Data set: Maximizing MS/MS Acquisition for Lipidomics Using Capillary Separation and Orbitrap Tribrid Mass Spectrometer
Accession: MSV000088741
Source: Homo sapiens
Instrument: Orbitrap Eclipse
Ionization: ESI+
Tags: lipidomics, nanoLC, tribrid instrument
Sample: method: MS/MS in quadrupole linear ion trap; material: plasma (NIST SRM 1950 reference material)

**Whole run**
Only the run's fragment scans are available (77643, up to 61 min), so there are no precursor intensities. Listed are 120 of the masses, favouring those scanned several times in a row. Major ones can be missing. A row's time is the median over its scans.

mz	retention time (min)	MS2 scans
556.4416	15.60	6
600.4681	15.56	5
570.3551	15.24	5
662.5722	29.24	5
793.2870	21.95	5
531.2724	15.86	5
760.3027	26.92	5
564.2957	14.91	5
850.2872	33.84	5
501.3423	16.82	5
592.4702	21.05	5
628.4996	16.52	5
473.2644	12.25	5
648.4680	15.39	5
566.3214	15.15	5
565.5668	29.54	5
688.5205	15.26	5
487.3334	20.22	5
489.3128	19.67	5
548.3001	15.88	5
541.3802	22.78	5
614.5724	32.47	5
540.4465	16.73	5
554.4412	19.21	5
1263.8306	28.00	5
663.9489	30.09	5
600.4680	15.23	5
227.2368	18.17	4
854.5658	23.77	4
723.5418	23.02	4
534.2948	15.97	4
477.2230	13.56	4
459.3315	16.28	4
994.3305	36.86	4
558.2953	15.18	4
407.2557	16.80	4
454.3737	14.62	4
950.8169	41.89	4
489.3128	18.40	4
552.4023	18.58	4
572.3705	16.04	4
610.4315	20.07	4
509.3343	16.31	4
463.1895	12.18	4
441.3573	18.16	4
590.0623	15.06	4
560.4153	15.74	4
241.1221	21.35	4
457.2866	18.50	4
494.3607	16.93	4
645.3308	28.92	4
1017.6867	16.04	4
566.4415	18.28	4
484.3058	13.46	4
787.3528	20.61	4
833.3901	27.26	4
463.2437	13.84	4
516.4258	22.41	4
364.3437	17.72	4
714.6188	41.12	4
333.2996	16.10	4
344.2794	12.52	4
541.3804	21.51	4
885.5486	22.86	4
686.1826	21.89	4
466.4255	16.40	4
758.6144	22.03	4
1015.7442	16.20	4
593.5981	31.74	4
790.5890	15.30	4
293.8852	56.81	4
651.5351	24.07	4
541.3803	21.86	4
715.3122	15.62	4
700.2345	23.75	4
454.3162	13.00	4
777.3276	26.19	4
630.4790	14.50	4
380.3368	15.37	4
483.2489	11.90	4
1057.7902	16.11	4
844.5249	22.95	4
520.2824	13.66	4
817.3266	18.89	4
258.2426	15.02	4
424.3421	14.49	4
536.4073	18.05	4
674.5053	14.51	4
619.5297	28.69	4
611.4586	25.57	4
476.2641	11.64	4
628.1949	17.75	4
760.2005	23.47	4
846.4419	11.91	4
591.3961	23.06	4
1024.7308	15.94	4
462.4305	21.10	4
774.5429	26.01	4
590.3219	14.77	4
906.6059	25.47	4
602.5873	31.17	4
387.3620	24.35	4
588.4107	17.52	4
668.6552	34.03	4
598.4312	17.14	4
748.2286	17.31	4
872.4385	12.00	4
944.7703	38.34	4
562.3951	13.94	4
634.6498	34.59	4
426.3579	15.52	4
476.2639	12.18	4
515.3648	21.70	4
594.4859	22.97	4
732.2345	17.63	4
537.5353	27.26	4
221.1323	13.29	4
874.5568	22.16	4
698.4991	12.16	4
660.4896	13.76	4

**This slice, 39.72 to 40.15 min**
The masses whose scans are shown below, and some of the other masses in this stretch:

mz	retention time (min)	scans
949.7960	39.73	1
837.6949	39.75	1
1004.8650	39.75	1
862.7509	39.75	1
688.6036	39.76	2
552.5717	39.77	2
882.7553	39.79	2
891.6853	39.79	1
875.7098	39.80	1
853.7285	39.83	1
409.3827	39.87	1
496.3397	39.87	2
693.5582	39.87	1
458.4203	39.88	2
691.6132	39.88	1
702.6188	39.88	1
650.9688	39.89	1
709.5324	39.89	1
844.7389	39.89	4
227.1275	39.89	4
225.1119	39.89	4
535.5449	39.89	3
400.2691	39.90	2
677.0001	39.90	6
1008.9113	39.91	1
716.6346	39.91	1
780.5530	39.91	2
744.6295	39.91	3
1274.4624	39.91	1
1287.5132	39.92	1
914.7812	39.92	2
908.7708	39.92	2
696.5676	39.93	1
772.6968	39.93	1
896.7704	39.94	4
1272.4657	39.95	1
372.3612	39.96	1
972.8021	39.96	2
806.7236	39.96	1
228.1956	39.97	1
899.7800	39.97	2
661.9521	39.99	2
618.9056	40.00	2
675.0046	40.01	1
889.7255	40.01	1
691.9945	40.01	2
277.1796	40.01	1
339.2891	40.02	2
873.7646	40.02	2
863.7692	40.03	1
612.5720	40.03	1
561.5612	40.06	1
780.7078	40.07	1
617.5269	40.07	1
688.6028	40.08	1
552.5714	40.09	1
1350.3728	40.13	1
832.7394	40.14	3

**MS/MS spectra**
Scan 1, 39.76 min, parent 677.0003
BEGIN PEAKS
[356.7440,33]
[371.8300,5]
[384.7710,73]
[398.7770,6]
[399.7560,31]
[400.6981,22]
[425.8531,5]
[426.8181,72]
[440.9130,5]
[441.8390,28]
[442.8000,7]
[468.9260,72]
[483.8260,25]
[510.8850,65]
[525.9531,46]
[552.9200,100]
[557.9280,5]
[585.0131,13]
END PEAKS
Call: Likely inorganic or metal-containing ion. Estimated probability 0.65.

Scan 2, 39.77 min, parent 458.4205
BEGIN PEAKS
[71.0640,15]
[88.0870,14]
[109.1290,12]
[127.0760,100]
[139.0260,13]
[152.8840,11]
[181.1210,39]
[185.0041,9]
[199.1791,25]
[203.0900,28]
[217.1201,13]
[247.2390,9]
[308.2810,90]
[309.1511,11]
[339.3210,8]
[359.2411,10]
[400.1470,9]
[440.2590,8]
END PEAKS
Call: Ion formula probably C27H56NO4+.

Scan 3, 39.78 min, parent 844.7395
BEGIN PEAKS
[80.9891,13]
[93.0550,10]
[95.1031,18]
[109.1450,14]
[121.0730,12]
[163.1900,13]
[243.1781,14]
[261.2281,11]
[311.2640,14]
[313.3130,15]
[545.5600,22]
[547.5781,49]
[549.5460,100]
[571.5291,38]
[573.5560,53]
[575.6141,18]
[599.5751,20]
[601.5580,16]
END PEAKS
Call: Composition C53H98NO6+; not identified further.

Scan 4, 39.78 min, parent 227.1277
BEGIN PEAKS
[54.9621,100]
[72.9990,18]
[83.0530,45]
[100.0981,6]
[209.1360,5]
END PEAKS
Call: Composition C12H19O4+; not identified further. This scan alone may not settle the call. Much of the strong signal is not assigned to this ion.

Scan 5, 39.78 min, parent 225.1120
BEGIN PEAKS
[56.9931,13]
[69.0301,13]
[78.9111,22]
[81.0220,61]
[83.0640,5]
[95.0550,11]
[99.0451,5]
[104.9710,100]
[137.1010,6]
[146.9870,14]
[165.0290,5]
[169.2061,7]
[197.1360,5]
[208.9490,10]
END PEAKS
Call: Composition C12H17O4+; not identified further. This scan alone may not settle the call.

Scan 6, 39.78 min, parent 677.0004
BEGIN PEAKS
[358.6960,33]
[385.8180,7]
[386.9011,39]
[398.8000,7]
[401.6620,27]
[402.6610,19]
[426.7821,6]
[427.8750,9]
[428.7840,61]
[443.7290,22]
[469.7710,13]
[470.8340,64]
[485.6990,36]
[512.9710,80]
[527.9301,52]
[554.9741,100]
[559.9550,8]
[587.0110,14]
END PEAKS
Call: Likely inorganic or metal-containing ion. Estimated probability 0.65.

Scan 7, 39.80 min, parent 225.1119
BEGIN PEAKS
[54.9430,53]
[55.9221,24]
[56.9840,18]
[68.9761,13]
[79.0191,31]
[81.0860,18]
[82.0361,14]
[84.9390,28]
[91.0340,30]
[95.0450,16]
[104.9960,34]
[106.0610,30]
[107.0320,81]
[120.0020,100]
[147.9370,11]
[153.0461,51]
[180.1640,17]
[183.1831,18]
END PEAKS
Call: Composition C12H17O4+; not identified further. This scan alone may not settle the call. Much of the strong signal is not assigned to this ion.

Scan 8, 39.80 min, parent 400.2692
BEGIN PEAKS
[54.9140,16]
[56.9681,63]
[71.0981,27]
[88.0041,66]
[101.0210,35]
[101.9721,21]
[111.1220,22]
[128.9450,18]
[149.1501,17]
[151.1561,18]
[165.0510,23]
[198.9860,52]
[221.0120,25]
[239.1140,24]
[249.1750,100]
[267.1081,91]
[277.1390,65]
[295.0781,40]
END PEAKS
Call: Ion formula probably C21H38NO6+. Much of the strong signal is not assigned to this ion.

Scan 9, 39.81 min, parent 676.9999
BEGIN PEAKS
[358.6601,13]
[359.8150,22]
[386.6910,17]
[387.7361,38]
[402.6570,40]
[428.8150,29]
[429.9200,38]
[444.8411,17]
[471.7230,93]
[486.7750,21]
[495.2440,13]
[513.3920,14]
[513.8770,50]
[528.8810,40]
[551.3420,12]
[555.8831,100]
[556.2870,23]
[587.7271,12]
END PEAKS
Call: Likely inorganic or metal-containing ion. Estimated probability 0.65.

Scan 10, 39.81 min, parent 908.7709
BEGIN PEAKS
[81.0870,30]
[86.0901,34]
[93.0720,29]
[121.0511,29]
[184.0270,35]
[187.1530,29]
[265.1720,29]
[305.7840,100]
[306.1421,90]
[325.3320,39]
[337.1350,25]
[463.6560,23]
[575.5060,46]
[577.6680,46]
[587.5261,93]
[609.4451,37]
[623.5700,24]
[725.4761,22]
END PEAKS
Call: Ion formula probably C58H102NO6+. Much of the strong signal is not assigned to this ion.

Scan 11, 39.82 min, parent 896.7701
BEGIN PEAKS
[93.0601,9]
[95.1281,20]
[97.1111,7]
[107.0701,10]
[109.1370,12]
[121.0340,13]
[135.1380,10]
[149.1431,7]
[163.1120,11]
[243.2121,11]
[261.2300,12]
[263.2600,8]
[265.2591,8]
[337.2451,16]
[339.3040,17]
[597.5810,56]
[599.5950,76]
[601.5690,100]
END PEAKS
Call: Ion formula probably C57H102NO6+.
Peak assignments:
601.5690: C44H73+
599.5950: C38H79O4+
597.5810: C38H77O4+
339.3040: C25H39+
163.1120: C11H15O+
107.0701: C4H11O3+

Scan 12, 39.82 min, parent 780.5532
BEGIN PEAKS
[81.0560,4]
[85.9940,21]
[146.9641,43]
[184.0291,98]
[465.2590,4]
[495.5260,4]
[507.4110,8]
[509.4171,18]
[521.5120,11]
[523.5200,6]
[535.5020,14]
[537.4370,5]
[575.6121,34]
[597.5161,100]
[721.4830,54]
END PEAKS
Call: Likely the lipid PC 34:2 (C42H80NO8P, [M+Na]+). Another ion of the same compound would help confirm this. Estimated probability 0.74.
Peak assignments:
575.6121: C40H79O+

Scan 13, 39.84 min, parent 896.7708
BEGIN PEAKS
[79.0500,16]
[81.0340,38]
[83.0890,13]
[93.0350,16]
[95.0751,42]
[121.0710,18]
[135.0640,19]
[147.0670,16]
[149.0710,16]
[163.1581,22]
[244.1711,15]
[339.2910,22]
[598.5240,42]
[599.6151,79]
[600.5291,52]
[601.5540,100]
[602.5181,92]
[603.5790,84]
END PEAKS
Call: Composition C57H102NO6+; not identified further.

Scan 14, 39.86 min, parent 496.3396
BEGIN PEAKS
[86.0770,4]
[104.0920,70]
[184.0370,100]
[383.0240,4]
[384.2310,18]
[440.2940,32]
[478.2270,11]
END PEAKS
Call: Ion formula probably C24H51NO7P+. This scan alone may not settle the call.

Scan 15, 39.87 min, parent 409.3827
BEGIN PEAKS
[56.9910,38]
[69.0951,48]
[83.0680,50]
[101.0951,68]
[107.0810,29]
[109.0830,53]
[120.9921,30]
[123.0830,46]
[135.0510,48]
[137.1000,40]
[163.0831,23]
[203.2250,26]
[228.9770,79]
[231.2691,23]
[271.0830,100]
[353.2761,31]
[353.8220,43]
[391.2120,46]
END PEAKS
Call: Formula: undetermined. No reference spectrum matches.

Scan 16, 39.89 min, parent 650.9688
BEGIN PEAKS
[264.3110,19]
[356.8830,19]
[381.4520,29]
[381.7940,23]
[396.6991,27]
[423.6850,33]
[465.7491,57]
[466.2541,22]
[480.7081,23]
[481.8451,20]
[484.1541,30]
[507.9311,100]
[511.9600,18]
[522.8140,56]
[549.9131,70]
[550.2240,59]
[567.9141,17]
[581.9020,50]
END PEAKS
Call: Likely inorganic or metal-containing ion. Estimated probability 0.65.

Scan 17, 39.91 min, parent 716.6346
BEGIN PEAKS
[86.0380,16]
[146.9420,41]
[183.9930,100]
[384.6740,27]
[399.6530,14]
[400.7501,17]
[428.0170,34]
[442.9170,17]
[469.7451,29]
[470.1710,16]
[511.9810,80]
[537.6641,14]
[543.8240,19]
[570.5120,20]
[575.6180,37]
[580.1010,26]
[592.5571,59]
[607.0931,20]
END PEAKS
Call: Ion formula probably C49H82NO2+. Much of the strong signal is not assigned to this ion.

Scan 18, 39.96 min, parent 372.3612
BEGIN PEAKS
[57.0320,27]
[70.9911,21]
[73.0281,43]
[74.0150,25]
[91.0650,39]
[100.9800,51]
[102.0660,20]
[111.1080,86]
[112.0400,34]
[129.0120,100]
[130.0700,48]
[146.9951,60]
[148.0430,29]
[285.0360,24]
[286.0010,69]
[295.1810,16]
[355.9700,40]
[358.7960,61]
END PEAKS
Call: Formula: undetermined. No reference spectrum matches.

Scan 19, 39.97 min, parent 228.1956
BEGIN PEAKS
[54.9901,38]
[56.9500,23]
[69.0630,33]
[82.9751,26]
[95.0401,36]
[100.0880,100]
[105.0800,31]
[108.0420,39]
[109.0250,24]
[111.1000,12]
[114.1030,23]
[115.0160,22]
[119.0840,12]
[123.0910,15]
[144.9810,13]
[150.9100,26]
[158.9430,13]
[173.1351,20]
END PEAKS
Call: Ion formula probably C13H26NO2+. Much of the strong signal is not assigned to this ion.

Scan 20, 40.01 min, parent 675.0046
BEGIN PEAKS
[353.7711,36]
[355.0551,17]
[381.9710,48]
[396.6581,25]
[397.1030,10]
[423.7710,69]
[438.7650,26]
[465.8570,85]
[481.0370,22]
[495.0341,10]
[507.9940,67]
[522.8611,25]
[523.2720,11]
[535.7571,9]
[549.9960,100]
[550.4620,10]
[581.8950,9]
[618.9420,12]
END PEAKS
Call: Likely inorganic or metal-containing ion. Estimated probability 0.65.

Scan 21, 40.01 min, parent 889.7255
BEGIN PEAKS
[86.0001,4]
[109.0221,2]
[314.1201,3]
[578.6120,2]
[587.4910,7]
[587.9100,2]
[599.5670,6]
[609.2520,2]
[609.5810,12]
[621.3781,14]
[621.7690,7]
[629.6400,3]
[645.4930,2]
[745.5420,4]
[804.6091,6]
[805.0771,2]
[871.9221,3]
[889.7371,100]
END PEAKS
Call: Composition C56H98NaO6+; not identified further. Another ion of the same compound would help confirm this.

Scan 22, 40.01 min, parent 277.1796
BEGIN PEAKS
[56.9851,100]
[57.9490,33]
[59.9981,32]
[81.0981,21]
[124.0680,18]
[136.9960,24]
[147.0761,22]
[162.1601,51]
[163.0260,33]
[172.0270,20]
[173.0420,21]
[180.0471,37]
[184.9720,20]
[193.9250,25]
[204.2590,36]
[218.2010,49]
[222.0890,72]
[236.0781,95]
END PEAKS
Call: Ion formula probably C17H25O3+. Another ion of the same compound would help confirm this. Much of the strong signal is not assigned to this ion.

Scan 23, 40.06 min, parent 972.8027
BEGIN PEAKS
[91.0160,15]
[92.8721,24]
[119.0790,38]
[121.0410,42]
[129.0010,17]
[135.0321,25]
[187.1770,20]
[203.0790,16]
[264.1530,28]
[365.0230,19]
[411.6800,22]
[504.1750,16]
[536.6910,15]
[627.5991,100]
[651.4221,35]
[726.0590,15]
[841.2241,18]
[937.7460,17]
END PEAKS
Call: Ion formula probably C63H106NO6+. Much of the strong signal is not assigned to this ion.

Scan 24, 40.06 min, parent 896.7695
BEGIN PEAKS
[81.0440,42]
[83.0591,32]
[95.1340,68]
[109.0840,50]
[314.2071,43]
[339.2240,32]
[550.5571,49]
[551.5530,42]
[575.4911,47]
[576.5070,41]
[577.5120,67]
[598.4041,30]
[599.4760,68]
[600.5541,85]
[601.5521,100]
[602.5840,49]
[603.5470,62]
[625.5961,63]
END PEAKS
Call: Composition C57H102NO6+; not identified further.

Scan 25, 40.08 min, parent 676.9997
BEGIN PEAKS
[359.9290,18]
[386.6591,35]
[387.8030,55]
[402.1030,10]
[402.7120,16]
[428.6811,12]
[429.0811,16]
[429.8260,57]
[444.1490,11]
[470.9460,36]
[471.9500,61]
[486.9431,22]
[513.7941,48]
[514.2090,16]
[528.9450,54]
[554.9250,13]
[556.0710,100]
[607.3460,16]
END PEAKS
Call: Likely inorganic or metal-containing ion. Estimated probability 0.65.

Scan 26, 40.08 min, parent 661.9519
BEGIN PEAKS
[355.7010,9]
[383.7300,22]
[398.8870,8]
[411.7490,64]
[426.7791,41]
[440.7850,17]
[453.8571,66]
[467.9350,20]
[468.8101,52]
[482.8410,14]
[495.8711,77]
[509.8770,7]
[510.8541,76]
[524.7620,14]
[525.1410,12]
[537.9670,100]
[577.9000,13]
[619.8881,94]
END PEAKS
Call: Likely inorganic or metal-containing ion. Estimated probability 0.65.

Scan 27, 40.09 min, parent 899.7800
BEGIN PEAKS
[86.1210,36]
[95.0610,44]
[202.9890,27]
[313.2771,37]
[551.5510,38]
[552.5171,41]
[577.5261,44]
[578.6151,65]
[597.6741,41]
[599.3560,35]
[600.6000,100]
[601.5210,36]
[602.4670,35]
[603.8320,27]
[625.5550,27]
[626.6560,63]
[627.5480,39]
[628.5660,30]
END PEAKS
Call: Ion formula probably C56H103N2O6+. Another ion of the same compound would help confirm this.

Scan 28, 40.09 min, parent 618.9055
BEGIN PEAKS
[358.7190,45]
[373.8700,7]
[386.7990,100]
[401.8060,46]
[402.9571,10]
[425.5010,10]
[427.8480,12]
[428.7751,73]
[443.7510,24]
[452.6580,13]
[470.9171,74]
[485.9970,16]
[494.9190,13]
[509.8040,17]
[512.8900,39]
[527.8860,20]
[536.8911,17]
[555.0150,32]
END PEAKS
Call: Likely inorganic or metal-containing ion. Estimated probability 0.65.

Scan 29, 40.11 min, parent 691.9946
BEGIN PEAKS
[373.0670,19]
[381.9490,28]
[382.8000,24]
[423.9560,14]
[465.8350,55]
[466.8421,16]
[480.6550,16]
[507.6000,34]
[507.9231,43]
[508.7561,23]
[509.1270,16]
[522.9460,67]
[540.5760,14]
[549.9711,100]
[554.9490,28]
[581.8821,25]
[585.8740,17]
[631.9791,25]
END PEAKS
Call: Likely inorganic or metal-containing ion. Estimated probability 0.65.

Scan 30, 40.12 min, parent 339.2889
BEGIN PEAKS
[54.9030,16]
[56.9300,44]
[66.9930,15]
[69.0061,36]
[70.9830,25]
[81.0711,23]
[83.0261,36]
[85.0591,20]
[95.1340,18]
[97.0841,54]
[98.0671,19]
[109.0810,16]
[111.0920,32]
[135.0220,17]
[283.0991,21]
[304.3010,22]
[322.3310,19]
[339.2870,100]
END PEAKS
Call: Formula: undetermined. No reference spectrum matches.

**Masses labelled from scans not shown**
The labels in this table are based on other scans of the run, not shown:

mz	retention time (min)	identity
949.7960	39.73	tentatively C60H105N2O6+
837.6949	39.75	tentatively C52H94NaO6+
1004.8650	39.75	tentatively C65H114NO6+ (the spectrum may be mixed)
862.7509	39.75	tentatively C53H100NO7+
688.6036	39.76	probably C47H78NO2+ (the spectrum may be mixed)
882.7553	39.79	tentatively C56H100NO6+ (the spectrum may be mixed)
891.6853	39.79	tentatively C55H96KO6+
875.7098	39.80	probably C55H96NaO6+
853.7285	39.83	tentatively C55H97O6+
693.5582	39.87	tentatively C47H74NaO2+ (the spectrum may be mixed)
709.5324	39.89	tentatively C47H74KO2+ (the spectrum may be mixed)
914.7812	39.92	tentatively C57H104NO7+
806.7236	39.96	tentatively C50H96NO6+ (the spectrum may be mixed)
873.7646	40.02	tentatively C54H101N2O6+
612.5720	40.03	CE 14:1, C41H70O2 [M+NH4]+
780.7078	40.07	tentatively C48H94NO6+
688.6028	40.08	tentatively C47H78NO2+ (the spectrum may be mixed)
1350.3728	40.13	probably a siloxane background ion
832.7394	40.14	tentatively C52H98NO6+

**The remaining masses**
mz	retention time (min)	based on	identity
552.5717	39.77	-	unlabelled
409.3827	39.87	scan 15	unlabelled
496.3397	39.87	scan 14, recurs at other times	tentatively C24H51NO7P+ (perhaps background, or a peak's tail)
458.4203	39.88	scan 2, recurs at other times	tentatively C27H56NO4+ (perhaps background, or a peak's tail)
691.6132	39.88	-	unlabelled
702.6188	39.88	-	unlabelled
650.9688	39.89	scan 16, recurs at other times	probably an inorganic or metal-containing ion (perhaps background, or a peak's tail)
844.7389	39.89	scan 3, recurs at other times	probably C53H98NO6+ (perhaps background, or a peak's tail)
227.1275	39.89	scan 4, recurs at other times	probably C12H19O4+ (the spectrum may be mixed) (perhaps background, or a peak's tail)
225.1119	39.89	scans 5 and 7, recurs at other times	probably C12H17O4+ (perhaps background, or a peak's tail)
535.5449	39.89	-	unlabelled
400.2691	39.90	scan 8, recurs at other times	tentatively C21H38NO6+ (the spectrum may be mixed) (perhaps background, or a peak's tail)
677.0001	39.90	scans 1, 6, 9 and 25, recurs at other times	probably an inorganic or metal-containing ion (perhaps background, or a peak's tail)
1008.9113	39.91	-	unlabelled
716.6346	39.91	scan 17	tentatively C49H82NO2+ (the spectrum may be mixed)
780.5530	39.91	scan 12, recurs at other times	likely PC 34:2, C42H80NO8P [M+Na]+ (perhaps background, or a peak's tail)
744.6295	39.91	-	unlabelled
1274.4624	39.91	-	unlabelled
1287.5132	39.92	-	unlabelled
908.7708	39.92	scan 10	tentatively C58H102NO6+ (the spectrum may be mixed)
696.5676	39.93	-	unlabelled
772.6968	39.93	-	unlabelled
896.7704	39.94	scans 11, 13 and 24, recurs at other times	tentatively C57H102NO6+ (perhaps background, or a peak's tail)
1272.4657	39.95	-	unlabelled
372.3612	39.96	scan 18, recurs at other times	unlabelled (perhaps background, or a peak's tail)
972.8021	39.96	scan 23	tentatively C63H106NO6+ (the spectrum may be mixed)
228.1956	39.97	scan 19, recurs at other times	tentatively C13H26NO2+ (the spectrum may be mixed) (perhaps background, or a peak's tail)
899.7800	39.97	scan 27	tentatively C56H103N2O6+
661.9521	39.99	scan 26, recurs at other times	probably an inorganic or metal-containing ion (perhaps background, or a peak's tail)
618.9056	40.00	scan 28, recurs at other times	probably an inorganic or metal-containing ion (perhaps background, or a peak's tail)
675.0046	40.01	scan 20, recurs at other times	probably an inorganic or metal-containing ion (perhaps background, or a peak's tail)
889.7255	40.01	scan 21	probably C56H98NaO6+
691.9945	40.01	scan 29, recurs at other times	probably an inorganic or metal-containing ion (perhaps background, or a peak's tail)
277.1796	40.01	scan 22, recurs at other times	tentatively C17H25O3+ (the spectrum may be mixed) (perhaps background, or a peak's tail)
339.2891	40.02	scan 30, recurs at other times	unlabelled (perhaps background, or a peak's tail)
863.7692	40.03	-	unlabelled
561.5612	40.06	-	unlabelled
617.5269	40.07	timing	probably [M+Na]+ of the molecule that gives 612.5720 (CE 14:1)
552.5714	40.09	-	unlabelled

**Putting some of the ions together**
- At 40.03 min, 2 masses probably come from one molecule, CE 14:1 (C41H70O2): 612.5720 [M+NH4]+ and 617.5269 [M+Na]+.